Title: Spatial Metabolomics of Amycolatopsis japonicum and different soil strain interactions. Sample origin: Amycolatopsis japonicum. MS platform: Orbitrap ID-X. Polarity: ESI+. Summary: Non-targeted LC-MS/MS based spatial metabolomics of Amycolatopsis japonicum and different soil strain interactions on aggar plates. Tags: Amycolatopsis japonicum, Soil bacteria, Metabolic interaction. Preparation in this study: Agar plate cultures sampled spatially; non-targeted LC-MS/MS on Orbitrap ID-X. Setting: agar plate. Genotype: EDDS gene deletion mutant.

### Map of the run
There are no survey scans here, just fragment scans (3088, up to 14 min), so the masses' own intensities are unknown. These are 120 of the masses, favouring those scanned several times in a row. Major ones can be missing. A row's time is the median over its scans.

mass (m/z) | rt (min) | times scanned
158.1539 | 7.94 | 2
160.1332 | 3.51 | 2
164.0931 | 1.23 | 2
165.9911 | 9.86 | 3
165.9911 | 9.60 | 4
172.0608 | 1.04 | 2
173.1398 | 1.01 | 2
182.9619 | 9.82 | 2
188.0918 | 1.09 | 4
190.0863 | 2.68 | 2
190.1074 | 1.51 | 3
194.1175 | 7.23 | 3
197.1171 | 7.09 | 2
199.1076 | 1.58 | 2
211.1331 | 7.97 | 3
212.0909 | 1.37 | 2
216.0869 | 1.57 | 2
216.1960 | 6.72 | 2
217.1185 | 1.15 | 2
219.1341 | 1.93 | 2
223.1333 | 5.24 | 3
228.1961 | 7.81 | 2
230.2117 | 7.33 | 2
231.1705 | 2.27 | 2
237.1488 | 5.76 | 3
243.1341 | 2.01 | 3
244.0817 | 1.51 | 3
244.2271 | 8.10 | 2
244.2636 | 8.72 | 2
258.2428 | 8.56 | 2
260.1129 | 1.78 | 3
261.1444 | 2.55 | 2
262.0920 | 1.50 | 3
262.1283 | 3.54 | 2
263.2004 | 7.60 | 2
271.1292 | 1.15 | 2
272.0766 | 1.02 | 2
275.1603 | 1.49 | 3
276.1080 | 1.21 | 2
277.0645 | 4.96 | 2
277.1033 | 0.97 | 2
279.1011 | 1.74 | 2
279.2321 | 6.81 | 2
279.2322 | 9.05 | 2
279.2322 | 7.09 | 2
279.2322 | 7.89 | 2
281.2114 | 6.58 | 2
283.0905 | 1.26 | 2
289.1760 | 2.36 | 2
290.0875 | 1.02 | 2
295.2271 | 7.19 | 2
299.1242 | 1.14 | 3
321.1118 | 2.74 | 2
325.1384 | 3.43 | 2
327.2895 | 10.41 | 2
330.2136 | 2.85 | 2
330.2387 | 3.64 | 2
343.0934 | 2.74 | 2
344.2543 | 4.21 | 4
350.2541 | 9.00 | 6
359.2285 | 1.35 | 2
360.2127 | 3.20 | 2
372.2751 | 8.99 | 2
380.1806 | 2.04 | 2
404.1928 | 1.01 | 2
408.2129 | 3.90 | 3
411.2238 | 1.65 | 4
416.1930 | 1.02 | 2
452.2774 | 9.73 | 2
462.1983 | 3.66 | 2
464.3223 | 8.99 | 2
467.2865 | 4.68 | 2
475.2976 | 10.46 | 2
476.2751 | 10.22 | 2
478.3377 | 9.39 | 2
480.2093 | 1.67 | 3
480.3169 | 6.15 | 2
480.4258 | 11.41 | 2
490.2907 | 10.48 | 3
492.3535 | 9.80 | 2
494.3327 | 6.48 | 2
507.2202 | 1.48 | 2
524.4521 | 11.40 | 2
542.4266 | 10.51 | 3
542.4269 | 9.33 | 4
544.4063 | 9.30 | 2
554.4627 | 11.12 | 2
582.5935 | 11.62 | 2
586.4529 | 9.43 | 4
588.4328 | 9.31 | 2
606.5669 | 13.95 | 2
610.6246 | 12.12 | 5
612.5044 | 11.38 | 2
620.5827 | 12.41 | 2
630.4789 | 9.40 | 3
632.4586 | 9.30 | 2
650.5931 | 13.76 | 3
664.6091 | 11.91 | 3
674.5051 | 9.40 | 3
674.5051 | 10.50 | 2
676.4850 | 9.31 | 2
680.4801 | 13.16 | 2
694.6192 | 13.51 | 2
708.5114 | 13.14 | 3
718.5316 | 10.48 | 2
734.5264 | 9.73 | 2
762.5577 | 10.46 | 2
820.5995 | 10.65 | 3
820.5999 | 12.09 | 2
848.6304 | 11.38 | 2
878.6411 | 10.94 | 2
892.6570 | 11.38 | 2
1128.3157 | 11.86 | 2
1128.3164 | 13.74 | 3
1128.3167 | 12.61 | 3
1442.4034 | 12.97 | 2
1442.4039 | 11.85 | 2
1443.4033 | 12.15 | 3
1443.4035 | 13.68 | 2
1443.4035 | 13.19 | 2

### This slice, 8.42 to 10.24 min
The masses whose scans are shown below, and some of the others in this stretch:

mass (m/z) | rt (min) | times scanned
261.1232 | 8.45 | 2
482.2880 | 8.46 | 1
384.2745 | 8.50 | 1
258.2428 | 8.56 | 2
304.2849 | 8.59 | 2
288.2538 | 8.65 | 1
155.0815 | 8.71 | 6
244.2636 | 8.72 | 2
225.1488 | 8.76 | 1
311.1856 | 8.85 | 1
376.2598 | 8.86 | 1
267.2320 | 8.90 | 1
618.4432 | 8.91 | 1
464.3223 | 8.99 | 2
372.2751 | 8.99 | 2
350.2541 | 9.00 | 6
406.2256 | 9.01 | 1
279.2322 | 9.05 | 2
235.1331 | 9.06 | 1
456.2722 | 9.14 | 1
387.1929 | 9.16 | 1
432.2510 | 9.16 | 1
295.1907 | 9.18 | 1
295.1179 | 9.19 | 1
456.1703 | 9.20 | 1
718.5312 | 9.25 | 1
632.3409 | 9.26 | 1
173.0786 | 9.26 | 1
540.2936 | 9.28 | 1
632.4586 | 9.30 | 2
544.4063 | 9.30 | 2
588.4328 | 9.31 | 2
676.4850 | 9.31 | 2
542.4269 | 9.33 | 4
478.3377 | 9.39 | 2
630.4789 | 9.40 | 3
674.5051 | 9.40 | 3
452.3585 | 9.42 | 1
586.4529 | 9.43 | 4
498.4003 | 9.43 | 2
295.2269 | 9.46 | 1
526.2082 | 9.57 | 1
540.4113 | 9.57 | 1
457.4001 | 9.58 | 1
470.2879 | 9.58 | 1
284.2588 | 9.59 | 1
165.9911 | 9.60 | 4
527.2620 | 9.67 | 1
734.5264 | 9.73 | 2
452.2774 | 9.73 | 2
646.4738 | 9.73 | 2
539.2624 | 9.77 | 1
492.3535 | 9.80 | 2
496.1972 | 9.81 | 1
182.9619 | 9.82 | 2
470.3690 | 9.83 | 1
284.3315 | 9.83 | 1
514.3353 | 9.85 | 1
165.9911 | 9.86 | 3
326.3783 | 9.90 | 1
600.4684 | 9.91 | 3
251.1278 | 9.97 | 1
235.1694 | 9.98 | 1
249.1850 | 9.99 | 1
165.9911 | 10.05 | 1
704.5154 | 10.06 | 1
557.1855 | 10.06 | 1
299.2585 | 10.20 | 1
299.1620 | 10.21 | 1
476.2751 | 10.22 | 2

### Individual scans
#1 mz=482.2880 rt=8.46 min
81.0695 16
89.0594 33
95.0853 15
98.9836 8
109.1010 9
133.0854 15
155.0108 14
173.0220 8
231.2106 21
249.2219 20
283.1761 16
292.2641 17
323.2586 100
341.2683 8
Low-mass fragments fit 133.0854 C6H13O3+, 109.1010 C8H13+, 95.0853 C7H11+, 89.0594 C4H9O2+, 81.0695 C6H9+.

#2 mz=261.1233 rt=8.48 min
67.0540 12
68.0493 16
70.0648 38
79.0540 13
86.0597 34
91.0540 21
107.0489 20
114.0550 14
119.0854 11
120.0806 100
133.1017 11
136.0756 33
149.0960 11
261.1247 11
Ion C14H17N2O3+, likely [M+H]+ of C14H16N2O3; structure open. Likely class: Carboxylic acids and derivatives.
Peaks:
  m/z 67.0540 C5H7+
  m/z 68.0493 C4H6N+
  m/z 70.0648 C4H8N+
  m/z 79.0540 C6H7+
  m/z 86.0597 C4H8NO+
  m/z 91.0540 C7H7+
  m/z 107.0489 C7H7O+
  m/z 114.0550 C5H8NO2+
  m/z 119.0854 C9H11+
  m/z 120.0806 C8H10N+
  m/z 133.1017 C10H13+
  m/z 136.0756 C8H10NO+
  m/z 149.0960 C10H13O+
  m/z 261.1247 C14H17N2O3+ (precursor)

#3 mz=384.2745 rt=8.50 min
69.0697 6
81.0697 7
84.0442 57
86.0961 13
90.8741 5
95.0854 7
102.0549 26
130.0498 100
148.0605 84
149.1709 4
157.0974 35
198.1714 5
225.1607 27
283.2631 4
Tentatively the lipid FA 16:1 amide of glutamic acid (C21H37NO5, [M+H]+).
Peaks:
  m/z 69.0697 C5H9+
  m/z 81.0697 C6H9+
  m/z 84.0442 C4H6NO+
  m/z 86.0961 C5H12N+
  m/z 95.0854 C7H11+
  m/z 102.0549 C4H8NO2+
  m/z 130.0498 C5H8NO3+
  m/z 148.0605 C5H10NO4+
  m/z 283.2631 C18H35O2+

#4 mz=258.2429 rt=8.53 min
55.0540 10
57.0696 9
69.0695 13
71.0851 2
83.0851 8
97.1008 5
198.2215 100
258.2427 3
Ion C15H32NO2+, likely [M+H]+ of C15H31NO2; structure open. Likely class: Carboxylic acids and derivatives.
Peaks:
  m/z 55.0540 C4H7+
  m/z 57.0696 C4H9+
  m/z 69.0695 C5H9+
  m/z 83.0851 C6H11+
  m/z 97.1008 C7H13+
  m/z 198.2215 C13H28N+
  m/z 258.2427 C15H32NO2+ (precursor)
Possible structures for C15H31NO2 [M+H]+ (probability):
  0.51 3-(dodecylamino)propanoic acid, CCCCCCCCCCCCNCCC(=O)O
  0.49 not listed

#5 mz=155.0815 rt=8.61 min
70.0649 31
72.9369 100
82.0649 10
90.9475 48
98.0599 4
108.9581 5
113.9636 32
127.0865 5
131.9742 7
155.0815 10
Tentative composition C7H11N2O2+. Some main peaks are unassigned, so the spectrum may be mixed.

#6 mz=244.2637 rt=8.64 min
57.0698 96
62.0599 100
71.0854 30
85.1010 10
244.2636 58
Ion C15H34NO+, likely [M+H]+ of C15H33NO; structure open.
Peaks:
  m/z 57.0698 C4H9+
  m/z 62.0599 C2H8NO+
  m/z 71.0854 C5H11+
  m/z 85.1010 C6H13+
  m/z 244.2636 C15H34NO+ (precursor)
Possible structures for C15H33NO [M+H]+ (probability):
  0.16 2-(tridecan-2-ylamino)ethanol, CCCCCCCCCCCC(C)NCCO
  0.84 not listed

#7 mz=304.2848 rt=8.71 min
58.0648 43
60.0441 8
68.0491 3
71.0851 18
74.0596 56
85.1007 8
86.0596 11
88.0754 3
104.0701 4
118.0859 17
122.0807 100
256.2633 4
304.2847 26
Composition C17H38NO3+; not identified further.
Peaks:
  m/z 58.0648 C3H8N+
  m/z 60.0441 C2H6NO+
  m/z 71.0851 C5H11+
  m/z 74.0596 C3H8NO+
  m/z 85.1007 C6H13+
  m/z 86.0596 C4H8NO+
  m/z 118.0859 C5H12NO2+
  m/z 122.0807 C4H12NO3+
  m/z 304.2847 C17H38NO3+ (precursor)

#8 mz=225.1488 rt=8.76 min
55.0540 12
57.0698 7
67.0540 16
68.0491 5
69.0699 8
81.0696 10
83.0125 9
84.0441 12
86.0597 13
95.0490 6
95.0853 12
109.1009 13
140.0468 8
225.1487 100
Ion C13H21O3+, likely [M+H]+ of C13H20O3; structure open. Likely class: Pyrans.
Peaks:
  m/z 55.0540 C4H7+
  m/z 57.0698 C4H9+
  m/z 67.0540 C5H7+
  m/z 69.0699 C5H9+
  m/z 81.0696 C6H9+
  m/z 83.0125 C4H3O2+
  m/z 95.0490 C6H7O+
  m/z 95.0853 C7H11+
  m/z 109.1009 C8H13+
  m/z 140.0468 C7H8O3+•
  m/z 225.1487 C13H21O3+ (precursor)

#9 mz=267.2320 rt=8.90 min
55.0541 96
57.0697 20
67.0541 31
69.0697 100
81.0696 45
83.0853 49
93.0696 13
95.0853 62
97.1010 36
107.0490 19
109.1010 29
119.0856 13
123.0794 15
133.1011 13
Level 3: related to FA 16:1, with +C (+12.0000 Da). 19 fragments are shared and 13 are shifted. That gives C17H30O2 ([M+H]+). The link is tentative.
Peaks:
  m/z 55.0541 C4H7+
  m/z 57.0697 C4H9+
  m/z 67.0541 C5H7+
  m/z 69.0697 C5H9+
  m/z 81.0696 C6H9+
  m/z 83.0853 C6H11+
  m/z 93.0696 C7H9+
  m/z 95.0853 C7H11+
  m/z 97.1010 C7H13+
  m/z 109.1010 C8H13+
  m/z 119.0856 C9H11+
  m/z 123.0794 C8H11O+
  m/z 133.1011 C10H13+

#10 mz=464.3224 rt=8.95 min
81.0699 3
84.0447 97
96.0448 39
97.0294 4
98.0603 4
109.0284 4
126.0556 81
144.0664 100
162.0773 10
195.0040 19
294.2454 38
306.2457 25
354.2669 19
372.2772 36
Low-mass fragments fit 162.0773 C7H8N5+, 96.0448 C5H6NO+, 84.0447 C4H6NO+.

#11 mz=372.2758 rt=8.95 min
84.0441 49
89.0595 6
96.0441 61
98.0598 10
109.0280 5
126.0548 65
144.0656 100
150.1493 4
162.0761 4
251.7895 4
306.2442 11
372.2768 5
Composition C20H38NO5+; not identified further. Likely class: Organooxygen compounds.
Peaks:
  m/z 84.0441 C4H6NO+
  m/z 96.0441 C5H6NO+
  m/z 98.0598 C5H8NO+
  m/z 109.0280 C6H5O2+
  m/z 126.0548 C6H8NO2+
  m/z 144.0656 C6H10NO3+
  m/z 372.2768 C20H38NO5+ (precursor)

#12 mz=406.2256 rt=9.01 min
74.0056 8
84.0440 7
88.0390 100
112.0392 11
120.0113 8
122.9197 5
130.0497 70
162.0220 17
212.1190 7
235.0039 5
Formula candidates: C19H36NO6S+ 0.80. If right, neutral C19H35NO6S, [M+H]+. Under C19H36NO6S+: assigned product ions: 162.0220 C5H8NO3S+, 130.0497 C5H8NO3+, 120.0113 C3H6NO2S+, 112.0392 C5H6NO2+, 88.0390 C3H6NO2+, 84.0440 C4H6NO+, 74.0056 C2H4NS+.

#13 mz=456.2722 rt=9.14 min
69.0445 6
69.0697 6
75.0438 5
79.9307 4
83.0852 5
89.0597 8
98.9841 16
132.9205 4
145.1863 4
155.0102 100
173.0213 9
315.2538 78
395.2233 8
Composition C20H43NO8P+; not identified further. Likely class: Glycerophospholipids.
Peaks:
  m/z 69.0697 C5H9+
  m/z 75.0438 C3H7O2+
  m/z 83.0852 C6H11+
  m/z 89.0597 C4H9O2+
  m/z 98.9841 H4O4P+
  m/z 155.0102 C3H8O5P+
  m/z 173.0213 C3H10O6P+

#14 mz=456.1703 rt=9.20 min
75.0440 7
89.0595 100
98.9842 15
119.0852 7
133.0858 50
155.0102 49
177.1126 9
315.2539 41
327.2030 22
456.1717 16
Low-mass fragments fit 133.0858 C6H13O3+, 119.0852 C9H11+, 89.0595 C4H9O2+, 75.0440 C3H7O2+.

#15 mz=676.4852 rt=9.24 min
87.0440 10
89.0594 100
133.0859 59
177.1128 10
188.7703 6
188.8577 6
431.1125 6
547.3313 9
[M+NH4]+ of C32H66O13; best candidate, uncertain: CCCCCCCCOCCOCCOCCOCCOCCOCCOCCOCCOCCOCCOCCOCCO. Likely class: Organooxygen compounds.
Peaks:
  m/z 87.0440 C4H7O2+
  m/z 89.0594 C4H9O2+
  m/z 133.0859 C6H13O3+
  m/z 177.1128 C8H17O4+
  m/z 547.3313 C24H51O13+
Possible structures for C32H66O13 [M+NH4]+ (probability):
  0.69 CCCCCCCCOCCOCCOCCOCCOCCOCCOCCOCCOCCOCCOCCOCCO
  0.31 not listed

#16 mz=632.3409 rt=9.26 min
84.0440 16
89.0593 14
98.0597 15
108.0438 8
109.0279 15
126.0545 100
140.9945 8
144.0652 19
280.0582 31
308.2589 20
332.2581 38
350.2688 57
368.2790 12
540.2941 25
Low-mass fragments fit 144.0652 C6H10NO3+, 126.0545 C6H8NO2+, 109.0279 C6H5O2+, 108.0438 C6H6NO+, 98.0597 C5H8NO+, 89.0593 C4H9O2+, 84.0440 C4H6NO+. Formula candidates: C32H51NNaO10+ 0.25.

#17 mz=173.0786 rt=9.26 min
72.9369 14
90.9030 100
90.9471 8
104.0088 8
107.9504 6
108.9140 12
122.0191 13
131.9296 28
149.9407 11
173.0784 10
Likely inorganic or metal-containing ion.

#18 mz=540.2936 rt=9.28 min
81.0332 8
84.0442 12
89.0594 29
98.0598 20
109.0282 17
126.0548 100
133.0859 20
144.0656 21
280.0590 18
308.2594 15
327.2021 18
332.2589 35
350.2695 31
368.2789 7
Formula candidates: C24H47NO10P+ 0.78; C29H43NNaO7+ 0.16. Under C24H47NO10P+: assigned ions: 368.2789 C21H38NO4+, 350.2695 C21H36NO3+, 332.2589 C21H34NO2+, 144.0656 C6H10NO3+, 133.0859 C6H13O3+, 126.0548 C6H8NO2+, 109.0282 C6H5O2+, 98.0598 C5H8NO+, 89.0594 C4H9O2+, 84.0442 C4H6NO+, 81.0332 C5H5O+.

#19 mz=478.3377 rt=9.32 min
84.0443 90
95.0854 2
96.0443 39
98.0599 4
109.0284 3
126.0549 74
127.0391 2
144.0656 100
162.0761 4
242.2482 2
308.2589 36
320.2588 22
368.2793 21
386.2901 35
Tentative composition C24H48NO8+.
Peaks:
  m/z 84.0443 C4H6NO+
  m/z 96.0443 C5H6NO+
  m/z 126.0549 C6H8NO2+
  m/z 144.0656 C6H10NO3+
  m/z 162.0761 C6H12NO4+
  m/z 368.2793 C21H38NO4+
  m/z 386.2901 C21H40NO5+

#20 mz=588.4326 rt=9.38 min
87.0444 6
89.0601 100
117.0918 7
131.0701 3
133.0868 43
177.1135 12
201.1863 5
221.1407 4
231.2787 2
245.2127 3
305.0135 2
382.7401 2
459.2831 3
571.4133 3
Low-mass fragments fit 89.0601 C4H9O2+, 87.0444 C4H7O2+.

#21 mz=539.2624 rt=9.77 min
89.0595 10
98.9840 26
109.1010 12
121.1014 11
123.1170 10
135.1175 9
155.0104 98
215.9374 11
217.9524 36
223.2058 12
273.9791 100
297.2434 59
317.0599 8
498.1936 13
Composition C24H44O11P+; not identified further.

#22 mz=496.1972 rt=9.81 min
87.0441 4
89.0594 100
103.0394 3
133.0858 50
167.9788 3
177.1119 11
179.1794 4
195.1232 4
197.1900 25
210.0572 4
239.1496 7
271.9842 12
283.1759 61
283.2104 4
Low-mass fragments fit 133.0858 C6H13O3+, 89.0594 C4H9O2+.

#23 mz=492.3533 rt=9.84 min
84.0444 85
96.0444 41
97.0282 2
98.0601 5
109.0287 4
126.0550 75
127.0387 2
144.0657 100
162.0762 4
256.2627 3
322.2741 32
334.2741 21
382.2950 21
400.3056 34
Tentative composition C23H51NNaO8+. Another ion of the same compound would help confirm this.
Peaks:
  m/z 84.0444 C4H6NO+
  m/z 96.0444 C5H6NO+
  m/z 98.0601 C5H8NO+
  m/z 109.0287 C6H5O2+
  m/z 126.0550 C6H8NO2+
  m/z 144.0657 C6H10NO3+
  m/z 322.2741 C20H36NO2+
  m/z 334.2741 C21H36NO2+
  m/z 382.2950 C22H40NO4+
  m/z 400.3056 C22H42NO5+

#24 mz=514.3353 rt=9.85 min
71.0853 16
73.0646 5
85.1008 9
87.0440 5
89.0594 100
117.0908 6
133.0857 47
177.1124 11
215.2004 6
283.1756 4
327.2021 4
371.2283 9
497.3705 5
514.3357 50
Ion C25H49NNaO8+, likely [M+Na]+ of C25H49NO8; structure open. Another ion of the same compound would help confirm this.
Peaks:
  m/z 71.0853 C5H11+
  m/z 73.0646 C4H9O+
  m/z 85.1008 C6H13+
  m/z 87.0440 C4H7O2+
  m/z 89.0594 C4H9O2+
  m/z 117.0908 C6H13O2+
  m/z 133.0857 C6H13O3+
  m/z 177.1124 C8H17O4+
  m/z 215.2004 C13H27O2+
  m/z 327.2021 C14H31O8+
  m/z 514.3357 C25H49NNaO8+ (precursor)

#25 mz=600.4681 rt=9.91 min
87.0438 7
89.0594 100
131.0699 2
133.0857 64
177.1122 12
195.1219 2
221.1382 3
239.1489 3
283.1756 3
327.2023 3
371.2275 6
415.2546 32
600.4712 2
Likely Polidocanol, CCCCCCCCCCCCOCCOCCOCCOCCOCCOCCOCCOCCOCCO or a close isomer (C30H62O10, [M+NH4]+). Likely class: Organooxygen compounds.
Peaks:
  m/z 87.0438 C4H7O2+
  m/z 89.0594 C4H9O2+
  m/z 133.0857 C6H13O3+
  m/z 177.1122 C8H17O4+
  m/z 371.2275 C16H35O9+
  m/z 415.2546 C18H39O10+
  m/z 600.4712 C30H66NO10+ (precursor)

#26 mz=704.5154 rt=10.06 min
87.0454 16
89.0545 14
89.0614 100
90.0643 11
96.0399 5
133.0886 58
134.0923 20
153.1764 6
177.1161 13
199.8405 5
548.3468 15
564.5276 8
Tentative composition C34H74NO13+. Some main peaks are unassigned, so the spectrum may be mixed.

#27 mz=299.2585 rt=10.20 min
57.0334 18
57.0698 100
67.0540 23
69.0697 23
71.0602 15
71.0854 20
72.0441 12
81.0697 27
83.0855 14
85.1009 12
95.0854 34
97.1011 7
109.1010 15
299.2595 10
Probably MG 15:0, C18H36O4, as [M+H-H2O]+.
Peaks:
  m/z 57.0334 C3H5O+
  m/z 57.0698 C4H9+
  m/z 67.0540 C5H7+
  m/z 69.0697 C5H9+
  m/z 71.0854 C5H11+
  m/z 81.0697 C6H9+
  m/z 83.0855 C6H11+
  m/z 85.1009 C6H13+
  m/z 95.0854 C7H11+
  m/z 97.1011 C7H13+
  m/z 109.1010 C8H13+
  m/z 299.2595 C18H35O3+ (precursor)

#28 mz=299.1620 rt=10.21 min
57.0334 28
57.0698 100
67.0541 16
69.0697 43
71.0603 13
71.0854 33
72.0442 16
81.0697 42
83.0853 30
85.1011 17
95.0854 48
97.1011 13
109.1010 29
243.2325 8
Low-mass fragments fit 109.1010 C8H13+, 97.1011 C7H13+, 95.0854 C7H11+, 85.1011 C6H13+, 83.0853 C6H11+, 81.0697 C6H9+, 72.0442 C3H6NO+, 71.0854 C5H11+, 71.0603 C3H7N2+, 69.0697 C5H9+, 67.0541 C5H7+, 57.0698 C4H9+, 57.0334 C3H5O+.

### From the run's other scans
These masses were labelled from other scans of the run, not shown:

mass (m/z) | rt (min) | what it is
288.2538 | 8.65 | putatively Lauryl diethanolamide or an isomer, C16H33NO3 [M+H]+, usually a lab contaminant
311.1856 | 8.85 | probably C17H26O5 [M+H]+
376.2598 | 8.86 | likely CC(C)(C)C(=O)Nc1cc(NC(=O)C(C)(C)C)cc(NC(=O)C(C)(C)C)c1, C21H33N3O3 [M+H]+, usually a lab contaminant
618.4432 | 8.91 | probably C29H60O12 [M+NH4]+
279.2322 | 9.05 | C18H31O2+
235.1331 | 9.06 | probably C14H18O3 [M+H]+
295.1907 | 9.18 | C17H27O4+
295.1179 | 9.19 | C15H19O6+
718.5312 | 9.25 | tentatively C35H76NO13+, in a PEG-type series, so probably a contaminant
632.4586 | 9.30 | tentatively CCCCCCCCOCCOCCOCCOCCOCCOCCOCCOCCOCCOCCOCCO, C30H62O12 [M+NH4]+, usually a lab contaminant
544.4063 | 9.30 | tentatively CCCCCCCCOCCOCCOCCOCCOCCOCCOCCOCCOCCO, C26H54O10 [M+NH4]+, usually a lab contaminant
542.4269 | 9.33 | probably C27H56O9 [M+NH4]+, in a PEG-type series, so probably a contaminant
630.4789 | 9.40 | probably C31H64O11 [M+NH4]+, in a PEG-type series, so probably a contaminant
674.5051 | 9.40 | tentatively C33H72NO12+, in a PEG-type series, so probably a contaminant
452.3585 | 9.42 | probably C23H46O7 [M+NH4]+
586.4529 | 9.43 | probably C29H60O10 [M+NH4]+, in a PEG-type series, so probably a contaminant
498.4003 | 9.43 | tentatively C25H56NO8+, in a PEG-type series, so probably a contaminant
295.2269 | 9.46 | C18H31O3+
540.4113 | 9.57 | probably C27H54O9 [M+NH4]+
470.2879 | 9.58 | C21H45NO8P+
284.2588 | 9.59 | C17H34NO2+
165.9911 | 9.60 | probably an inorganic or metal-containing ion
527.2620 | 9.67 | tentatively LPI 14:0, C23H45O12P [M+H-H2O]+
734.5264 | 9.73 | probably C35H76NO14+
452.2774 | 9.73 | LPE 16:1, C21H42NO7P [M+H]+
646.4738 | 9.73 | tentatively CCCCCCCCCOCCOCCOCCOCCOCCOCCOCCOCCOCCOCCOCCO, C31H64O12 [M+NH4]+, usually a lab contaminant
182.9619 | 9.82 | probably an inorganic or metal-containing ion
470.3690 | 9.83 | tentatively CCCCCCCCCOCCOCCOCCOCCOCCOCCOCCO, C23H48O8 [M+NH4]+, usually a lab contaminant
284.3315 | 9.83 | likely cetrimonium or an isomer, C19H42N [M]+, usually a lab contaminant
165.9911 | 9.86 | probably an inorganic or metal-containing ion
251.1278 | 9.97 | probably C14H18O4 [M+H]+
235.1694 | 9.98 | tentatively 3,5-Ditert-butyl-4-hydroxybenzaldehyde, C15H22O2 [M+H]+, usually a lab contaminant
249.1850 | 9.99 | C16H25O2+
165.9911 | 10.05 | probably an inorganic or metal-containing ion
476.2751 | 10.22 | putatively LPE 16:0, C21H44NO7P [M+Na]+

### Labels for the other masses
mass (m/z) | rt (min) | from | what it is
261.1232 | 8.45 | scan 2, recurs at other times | probably C14H16N2O3 [M+H]+ (perhaps background, or a peak's tail)
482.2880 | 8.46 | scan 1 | unassigned
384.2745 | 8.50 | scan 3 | tentatively FA 16:1 amide of glutamic acid, C21H37NO5 [M+H]+
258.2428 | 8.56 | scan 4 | probably C15H31NO2 [M+H]+
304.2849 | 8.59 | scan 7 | C17H38NO3+
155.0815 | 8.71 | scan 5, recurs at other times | tentatively C7H11N2O2+ (the spectrum may be mixed) (perhaps background, or a peak's tail)
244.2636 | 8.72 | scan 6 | probably C15H33NO [M+H]+
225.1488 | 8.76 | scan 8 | probably C13H20O3 [M+H]+
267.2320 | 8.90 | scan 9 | probably C17H30O2 [M+H]+
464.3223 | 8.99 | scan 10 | unassigned
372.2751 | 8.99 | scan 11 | C20H38NO5+
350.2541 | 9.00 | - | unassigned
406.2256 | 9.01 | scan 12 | unassigned
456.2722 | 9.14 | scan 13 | C20H43NO8P+
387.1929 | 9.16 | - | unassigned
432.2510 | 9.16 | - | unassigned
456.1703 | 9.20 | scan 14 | unassigned
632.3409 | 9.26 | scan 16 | unassigned
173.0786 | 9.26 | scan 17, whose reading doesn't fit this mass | unassigned
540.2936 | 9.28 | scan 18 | unassigned
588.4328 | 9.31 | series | likely a PEG-type polymer or detergent, one of a series 44.026 Da apart in neutral mass
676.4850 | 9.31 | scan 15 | tentatively CCCCCCCCOCCOCCOCCOCCOCCOCCOCCOCCOCCOCCOCCOCCO, C32H66O13 [M+NH4]+, usually a lab contaminant
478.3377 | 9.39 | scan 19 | tentatively C24H48NO8+
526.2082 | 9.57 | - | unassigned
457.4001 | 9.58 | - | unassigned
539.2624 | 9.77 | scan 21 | probably C24H44O11P+
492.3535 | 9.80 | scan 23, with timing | tentatively C23H51NNaO8+, though it may just be [M+H]+ of the molecule that gives 514.3353 (C25H49NO8)
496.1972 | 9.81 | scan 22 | unassigned
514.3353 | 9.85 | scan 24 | probably C25H49NO8 [M+Na]+
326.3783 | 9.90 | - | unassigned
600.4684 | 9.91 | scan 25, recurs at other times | likely Polidocanol or an isomer, C30H62O10 [M+NH4]+, usually a lab contaminant (perhaps background, or a peak's tail)
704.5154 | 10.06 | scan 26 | tentatively C34H74NO13+ (the spectrum may be mixed)
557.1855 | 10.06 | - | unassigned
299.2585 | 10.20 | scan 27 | likely MG 15:0, C18H36O4 [M+H-H2O]+
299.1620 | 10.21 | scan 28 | unassigned